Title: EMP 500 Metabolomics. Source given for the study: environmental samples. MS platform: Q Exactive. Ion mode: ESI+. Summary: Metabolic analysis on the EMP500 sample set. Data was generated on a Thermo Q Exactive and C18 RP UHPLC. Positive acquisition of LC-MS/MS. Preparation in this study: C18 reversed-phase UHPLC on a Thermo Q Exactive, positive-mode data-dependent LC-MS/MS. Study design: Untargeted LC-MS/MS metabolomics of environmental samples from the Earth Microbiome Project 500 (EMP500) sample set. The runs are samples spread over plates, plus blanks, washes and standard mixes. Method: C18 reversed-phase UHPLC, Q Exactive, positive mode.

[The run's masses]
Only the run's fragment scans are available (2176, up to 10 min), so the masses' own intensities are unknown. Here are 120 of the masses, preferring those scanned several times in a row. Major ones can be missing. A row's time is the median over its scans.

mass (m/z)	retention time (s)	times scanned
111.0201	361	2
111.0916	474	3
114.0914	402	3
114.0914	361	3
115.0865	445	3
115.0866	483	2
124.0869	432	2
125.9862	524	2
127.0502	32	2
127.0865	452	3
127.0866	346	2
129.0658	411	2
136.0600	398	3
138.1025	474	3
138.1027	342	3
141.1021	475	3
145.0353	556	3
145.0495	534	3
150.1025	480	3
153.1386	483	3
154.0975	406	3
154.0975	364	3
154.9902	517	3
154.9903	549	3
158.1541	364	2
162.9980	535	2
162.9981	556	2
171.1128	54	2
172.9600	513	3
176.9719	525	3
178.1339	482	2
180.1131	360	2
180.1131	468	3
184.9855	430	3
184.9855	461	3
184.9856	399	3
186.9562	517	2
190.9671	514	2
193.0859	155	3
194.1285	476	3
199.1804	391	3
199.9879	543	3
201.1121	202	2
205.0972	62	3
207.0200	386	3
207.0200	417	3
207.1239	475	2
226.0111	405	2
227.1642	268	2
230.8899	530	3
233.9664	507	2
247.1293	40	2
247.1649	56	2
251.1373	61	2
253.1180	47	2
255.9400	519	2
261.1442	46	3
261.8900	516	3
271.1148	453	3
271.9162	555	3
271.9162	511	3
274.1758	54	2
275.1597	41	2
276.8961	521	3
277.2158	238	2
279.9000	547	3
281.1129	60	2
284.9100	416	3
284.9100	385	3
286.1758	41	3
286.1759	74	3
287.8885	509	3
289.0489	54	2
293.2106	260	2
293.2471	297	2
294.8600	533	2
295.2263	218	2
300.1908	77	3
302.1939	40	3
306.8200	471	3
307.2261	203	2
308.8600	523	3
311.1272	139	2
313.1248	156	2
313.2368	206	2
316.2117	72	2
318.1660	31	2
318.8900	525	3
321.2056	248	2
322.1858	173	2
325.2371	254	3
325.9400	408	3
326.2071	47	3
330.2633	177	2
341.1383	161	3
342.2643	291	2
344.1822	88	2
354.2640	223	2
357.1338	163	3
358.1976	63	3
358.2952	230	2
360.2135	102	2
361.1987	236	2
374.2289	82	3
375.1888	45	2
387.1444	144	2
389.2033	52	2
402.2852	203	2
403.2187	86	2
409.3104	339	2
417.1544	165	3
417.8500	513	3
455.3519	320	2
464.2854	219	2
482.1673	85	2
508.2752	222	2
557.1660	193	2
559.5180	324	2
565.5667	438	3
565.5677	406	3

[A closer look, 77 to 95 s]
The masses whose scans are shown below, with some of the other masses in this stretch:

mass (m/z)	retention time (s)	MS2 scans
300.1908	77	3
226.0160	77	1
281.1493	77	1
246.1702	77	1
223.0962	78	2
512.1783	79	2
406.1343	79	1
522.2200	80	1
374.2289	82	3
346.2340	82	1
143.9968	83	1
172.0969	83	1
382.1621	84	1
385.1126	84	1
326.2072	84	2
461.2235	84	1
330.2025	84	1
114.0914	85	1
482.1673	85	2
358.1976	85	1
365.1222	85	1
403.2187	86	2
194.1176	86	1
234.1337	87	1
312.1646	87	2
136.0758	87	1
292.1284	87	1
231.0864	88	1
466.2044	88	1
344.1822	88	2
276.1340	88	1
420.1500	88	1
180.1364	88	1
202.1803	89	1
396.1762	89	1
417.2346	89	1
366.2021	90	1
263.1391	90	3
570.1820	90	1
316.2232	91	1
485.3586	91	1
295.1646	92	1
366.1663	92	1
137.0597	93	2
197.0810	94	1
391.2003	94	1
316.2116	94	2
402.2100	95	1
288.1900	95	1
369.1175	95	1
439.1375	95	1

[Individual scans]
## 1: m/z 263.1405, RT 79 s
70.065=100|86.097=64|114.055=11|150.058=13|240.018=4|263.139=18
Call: C11H23N2O3S+; most likely C11H22N2O3S as [M+H]+. No structure assigned. Estimated probability 0.92. Likely class: Carboxylic acids and derivatives.
Possible structures for C11H22N2O3S [M+H]+ (probability):
17% Leu-met, CSCCC(NC(=O)C(N)CC(C)C)C(=O)O
7% H-Ile-Met-OH, CCC(C)C(N)C(=O)NC(CCSC)C(=O)O
76% not listed

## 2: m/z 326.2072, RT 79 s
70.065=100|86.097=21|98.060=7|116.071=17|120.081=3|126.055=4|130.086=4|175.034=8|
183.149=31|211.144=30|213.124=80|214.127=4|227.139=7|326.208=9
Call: Tentatively Ile-Pro-Pro, CCC(C)C(N)C(=O)N1CCCC1C(=O)N1CCCC1C(=O)O or a related isomer (C16H27N3O4, [M+H]+). Estimated probability 0.56. Likely class: Polypeptides.

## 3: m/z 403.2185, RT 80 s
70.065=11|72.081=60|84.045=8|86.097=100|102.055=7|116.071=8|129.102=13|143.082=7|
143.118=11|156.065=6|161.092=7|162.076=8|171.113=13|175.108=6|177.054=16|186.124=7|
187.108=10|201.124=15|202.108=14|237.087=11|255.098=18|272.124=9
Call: Ion formula probably C17H31N4O7+. This scan alone may not settle the call. Estimated probability 0.72.

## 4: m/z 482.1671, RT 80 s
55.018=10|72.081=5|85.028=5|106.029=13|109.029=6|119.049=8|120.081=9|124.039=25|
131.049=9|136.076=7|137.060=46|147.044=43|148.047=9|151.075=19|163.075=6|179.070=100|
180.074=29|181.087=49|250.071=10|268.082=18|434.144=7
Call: C22H28NO11+; most likely C22H27NO11 as [M+H]+. No structure assigned. Estimated probability 0.94. Likely class: Organooxygen compounds.
Possible structures for C22H27NO11 [M+H]+ (probability):
21% COc1cc(C(O)C(O)CO)ccc1OC1OC(COC(=O)c2cccnc2)C(O)C(O)C1O (in silico)
79% not listed

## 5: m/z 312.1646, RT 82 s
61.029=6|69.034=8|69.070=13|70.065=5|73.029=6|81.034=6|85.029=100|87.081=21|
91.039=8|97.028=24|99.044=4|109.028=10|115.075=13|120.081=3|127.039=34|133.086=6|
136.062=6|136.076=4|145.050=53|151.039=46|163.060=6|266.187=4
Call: C12H26NO8+; most likely C12H22O8 as [M+NH4]+. No structure assigned. This scan alone may not settle the call. Estimated probability 0.91.

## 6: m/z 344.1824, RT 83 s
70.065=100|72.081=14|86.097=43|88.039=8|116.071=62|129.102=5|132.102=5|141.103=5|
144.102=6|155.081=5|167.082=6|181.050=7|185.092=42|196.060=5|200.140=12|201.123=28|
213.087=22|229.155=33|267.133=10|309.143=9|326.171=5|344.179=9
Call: Tentatively Asp-Pro-Ile, CCC(C)C(NC(=O)C1CCCN1C(=O)C(N)CC(=O)O)C(=O)O or a related isomer (C15H25N3O6, [M+H]+). Estimated probability 0.51.
Possible structures for C15H25N3O6 [M+H]+ (probability):
24% Asp-Pro-Ile, CCC(C)C(NC(=O)C1CCCN1C(=O)C(N)CC(=O)O)C(=O)O
5% Asp-Pro-Leu, CC(C)CC(NC(=O)C1CCCN1C(=O)C(N)CC(=O)O)C(=O)O
4% Asp-Ile-Pro, CCC(C)C(NC(=O)C(N)CC(=O)O)C(=O)N1CCCC1C(=O)O
3% Pro-Asp-Ile, CCC(C)C(NC(=O)C(CC(=O)O)NC(=O)C1CCCN1)C(=O)O
64% not listed

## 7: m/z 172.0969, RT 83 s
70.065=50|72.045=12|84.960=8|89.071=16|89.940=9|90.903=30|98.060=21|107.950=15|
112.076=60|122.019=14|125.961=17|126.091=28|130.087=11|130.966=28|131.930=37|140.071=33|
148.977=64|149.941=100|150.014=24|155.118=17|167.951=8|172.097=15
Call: Neutral losses: CH4O to 140.071, C2H2O to 130.087, CH2O2 to 126.091, C2H4O2 to 112.076. Fragment formulas: 140.071 C7H10NO2+, 126.091 C7H12NO+, 112.076 C6H10NO+, 98.060 C5H8NO+, 72.045 C3H6NO+, 70.065 C4H8N+. C8H14NO3+; most likely C8H13NO3 as [M+H]+. No structure assigned. Some main peaks are unassigned, so the spectrum may be mixed.

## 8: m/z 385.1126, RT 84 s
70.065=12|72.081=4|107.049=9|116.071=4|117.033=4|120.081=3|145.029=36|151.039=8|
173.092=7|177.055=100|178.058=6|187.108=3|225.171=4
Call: By mass alone: 173.092 C7H13N2O3+, 107.049 C7H7O+, 70.065 C4H8N+.

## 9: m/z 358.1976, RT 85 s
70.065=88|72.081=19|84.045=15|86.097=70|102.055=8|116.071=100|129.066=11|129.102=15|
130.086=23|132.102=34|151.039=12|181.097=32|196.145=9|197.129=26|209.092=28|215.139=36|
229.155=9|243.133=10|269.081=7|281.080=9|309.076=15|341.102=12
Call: Fragment formulas: 116.071 C5H10NO2+, 86.097 C5H12N+, 70.065 C4H8N+. C16H28N3O6+; most likely C16H27N3O6 as [M+H]+. No structure assigned. Estimated probability 0.97. Likely class: Carboxylic acids and derivatives.

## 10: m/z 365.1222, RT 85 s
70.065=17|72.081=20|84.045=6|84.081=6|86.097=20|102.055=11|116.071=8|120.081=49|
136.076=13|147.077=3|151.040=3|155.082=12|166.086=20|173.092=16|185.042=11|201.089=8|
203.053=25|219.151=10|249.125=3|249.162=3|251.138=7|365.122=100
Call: By mass alone: 173.092 C7H13N2O3+, 120.081 C8H10N+, 86.097 C5H12N+, 72.081 C4H10N+, 70.065 C4H8N+.

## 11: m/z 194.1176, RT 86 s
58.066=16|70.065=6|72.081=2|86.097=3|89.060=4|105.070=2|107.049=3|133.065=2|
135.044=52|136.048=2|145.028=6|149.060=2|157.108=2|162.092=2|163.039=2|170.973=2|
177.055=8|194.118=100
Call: Neutral losses: C3H9N to 135.044. C11H16NO2+; most likely C11H16NO2 as [M]+. No structure assigned. Estimated probability 0.81.
Possible structures for C11H16NO2 [M]+ (probability):
55% (4-carboxyphenyl)methyl-trimethylazanium, C[N+](C)(C)Cc1ccc(C(=O)O)cc1
6% (3-carboxyphenyl)methyl-trimethylazanium, C[N+](C)(C)Cc1cccc(C(=O)O)c1
39% not listed

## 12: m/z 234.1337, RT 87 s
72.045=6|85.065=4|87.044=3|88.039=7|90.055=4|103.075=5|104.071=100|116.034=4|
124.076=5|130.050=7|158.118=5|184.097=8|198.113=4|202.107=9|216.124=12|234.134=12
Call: Composition C10H20NO5+; not identified further. Estimated probability 1.00.

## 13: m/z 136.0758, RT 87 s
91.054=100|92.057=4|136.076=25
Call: Composition C8H10NO+; not identified further. Estimated probability 1.00.

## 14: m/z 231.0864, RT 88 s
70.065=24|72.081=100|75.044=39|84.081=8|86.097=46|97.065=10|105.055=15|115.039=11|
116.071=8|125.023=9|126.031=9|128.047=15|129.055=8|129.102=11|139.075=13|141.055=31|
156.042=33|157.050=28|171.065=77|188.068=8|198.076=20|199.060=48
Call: Neutral losses: CH4O to 199.060, C2H4O2 to 171.065. By mass alone: 141.055 C7H9O3+, 105.055 C4H9O3+, 75.044 C3H7O2+, 72.081 C4H10N+, 70.065 C4H8N+.

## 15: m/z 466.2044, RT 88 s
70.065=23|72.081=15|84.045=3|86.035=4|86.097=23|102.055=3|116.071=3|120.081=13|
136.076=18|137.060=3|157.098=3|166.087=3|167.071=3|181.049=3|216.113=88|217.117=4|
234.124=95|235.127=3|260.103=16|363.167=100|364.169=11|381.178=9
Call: By mass alone: 136.076 C8H10NO+, 120.081 C8H10N+, 86.097 C5H12N+, 72.081 C4H10N+, 70.065 C4H8N+.

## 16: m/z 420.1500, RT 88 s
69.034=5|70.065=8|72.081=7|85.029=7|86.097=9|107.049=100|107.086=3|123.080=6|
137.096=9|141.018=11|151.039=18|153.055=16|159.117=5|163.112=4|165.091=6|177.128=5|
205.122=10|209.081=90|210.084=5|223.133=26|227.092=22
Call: Peaks explained: 227.092 C11H15O5+, 223.133 C13H19O3+, 209.081 C11H13O4+, 153.055 C8H9O3+, 151.039 C8H7O3+, 107.049 C7H7O+. Composition C17H26NO11+; not identified further. Estimated probability 0.99. Likely class: Organooxygen compounds.

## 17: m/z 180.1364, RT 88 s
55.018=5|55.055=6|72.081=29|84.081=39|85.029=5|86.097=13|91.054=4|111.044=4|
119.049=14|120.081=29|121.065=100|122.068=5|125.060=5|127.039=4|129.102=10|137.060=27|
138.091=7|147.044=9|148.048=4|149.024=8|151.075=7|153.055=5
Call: By mass alone: 120.081 C8H10N+, 86.097 C5H12N+, 84.081 C5H10N+, 72.081 C4H10N+, 55.055 C4H7+.

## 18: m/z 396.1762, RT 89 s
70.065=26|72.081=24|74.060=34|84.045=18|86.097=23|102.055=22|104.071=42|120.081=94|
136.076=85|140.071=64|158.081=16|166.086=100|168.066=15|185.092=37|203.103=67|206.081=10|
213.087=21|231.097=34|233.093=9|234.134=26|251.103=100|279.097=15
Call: C18H26N3O7+; most likely C18H25N3O7 as [M+H]+. No structure assigned. Estimated probability 0.96.
Possible structures for C18H25N3O7 [M+H]+ (probability):
13% Asp-Tyr-Val, CC(C)C(NC(=O)C(Cc1ccc(O)cc1)NC(=O)C(N)CC(=O)O)C(=O)O
87% not listed

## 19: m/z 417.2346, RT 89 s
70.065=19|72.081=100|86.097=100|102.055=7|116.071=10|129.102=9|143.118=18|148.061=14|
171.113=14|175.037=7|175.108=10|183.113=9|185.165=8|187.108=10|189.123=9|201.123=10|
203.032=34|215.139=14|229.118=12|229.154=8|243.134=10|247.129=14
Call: C18H33N4O7+; most likely C18H32N4O7 as [M+H]+. No structure assigned. Estimated probability 0.96. Likely class: Polypeptides.

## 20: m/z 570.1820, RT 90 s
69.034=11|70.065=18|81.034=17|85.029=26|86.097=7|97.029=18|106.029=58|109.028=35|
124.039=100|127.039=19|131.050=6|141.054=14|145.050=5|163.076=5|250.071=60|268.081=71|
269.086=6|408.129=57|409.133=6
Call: Composition C25H32NO14+; not identified further. Estimated probability 0.99.

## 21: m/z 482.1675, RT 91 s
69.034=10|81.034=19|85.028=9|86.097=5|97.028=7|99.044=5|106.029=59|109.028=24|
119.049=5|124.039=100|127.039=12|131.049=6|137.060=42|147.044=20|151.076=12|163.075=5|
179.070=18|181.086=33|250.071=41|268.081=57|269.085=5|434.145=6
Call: Fragment formulas: 268.081 C12H14NO6+, 137.060 C8H9O2+, 124.039 C6H6NO2+, 106.029 C6H4NO+. C22H28NO11+; most likely C22H27NO11 as [M+H]+. No structure assigned. Estimated probability 0.97. Likely class: Organooxygen compounds.
Possible structures for C22H27NO11 [M+H]+ (probability):
13% COc1cc(C(O)C(O)CO)ccc1OC1OC(COC(=O)c2cccnc2)C(O)C(O)C1O (in silico)
87% not listed

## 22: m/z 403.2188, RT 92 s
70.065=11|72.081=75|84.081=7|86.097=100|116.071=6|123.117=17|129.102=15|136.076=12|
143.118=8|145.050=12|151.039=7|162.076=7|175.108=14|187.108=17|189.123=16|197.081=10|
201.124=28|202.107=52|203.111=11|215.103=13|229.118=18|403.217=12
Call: C17H31N4O7+; most likely C17H30N4O7 as [M+H]+. No structure assigned. Estimated probability 0.76.

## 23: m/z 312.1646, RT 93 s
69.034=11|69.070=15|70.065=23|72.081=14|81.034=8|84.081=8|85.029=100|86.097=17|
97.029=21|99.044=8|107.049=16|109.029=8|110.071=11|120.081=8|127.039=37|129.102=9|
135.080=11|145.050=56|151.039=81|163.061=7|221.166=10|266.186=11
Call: Ion formula probably C12H26NO8+. This scan alone may not settle the call. Estimated probability 0.76.

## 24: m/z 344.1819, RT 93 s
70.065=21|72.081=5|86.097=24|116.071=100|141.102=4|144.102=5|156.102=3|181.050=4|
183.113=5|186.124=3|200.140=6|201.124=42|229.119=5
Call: Fragment formulas: 201.124 C9H17N2O3+, 116.071 C5H10NO2+, 86.097 C5H12N+. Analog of Valylproline (CC(C)C(N)C(=O)N1CCCC1C(=O)O); mass difference +129.0426, +C5H7NO3. Ion C15H26N3O6+, neutral C15H25N3O6. The link is tentative.

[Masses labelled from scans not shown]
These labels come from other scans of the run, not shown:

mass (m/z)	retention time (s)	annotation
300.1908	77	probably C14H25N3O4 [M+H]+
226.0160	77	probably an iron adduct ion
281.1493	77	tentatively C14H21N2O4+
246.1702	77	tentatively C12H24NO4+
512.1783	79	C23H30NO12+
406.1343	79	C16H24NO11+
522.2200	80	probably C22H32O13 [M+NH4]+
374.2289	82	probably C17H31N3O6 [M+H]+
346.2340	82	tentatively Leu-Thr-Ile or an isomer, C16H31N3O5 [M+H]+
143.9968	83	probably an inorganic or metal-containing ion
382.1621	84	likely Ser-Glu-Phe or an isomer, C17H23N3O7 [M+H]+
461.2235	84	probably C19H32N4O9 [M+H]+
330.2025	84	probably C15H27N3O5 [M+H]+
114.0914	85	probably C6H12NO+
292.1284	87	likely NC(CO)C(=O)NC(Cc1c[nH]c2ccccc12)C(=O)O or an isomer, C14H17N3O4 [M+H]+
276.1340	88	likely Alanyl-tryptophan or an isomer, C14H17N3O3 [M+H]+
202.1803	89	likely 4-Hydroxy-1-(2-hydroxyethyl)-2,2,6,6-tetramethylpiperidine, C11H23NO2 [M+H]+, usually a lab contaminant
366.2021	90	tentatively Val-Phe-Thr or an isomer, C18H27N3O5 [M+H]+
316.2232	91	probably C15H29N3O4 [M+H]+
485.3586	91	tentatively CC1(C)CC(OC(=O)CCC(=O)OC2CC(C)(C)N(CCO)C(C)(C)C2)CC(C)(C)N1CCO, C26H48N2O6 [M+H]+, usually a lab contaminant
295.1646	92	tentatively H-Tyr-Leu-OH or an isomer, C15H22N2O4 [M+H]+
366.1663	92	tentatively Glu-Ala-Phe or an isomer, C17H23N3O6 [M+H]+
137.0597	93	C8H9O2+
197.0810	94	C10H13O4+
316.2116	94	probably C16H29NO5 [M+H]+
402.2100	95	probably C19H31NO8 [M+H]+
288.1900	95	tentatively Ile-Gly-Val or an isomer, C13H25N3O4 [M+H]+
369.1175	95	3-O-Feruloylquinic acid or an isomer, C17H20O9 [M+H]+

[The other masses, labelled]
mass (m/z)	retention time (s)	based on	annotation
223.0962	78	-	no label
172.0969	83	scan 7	probably C8H13NO3 [M+H]+ (the spectrum may be mixed)
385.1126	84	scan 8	no label
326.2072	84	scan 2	tentatively Ile-Pro-Pro or an isomer, C16H27N3O4 [M+H]+
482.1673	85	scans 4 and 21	probably C22H27NO11 [M+H]+
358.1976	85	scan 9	probably C16H27N3O6 [M+H]+
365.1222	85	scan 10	no label
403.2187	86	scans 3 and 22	probably C17H30N4O7 [M+H]+
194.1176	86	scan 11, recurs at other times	probably C11H16NO2 [M]+ (perhaps background, or a peak's tail)
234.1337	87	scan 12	C10H20NO5+
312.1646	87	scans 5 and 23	probably C12H22O8 [M+NH4]+
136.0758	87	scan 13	C8H10NO+
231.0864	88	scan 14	no label
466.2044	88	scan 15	no label
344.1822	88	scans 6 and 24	tentatively Asp-Pro-Ile or an isomer, C15H25N3O6 [M+H]+
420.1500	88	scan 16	C17H26NO11+
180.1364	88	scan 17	no label
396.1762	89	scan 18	probably C18H25N3O7 [M+H]+
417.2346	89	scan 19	probably C18H32N4O7 [M+H]+
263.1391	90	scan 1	probably C11H22N2O3S [M+H]+
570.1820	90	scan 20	C25H32NO14+
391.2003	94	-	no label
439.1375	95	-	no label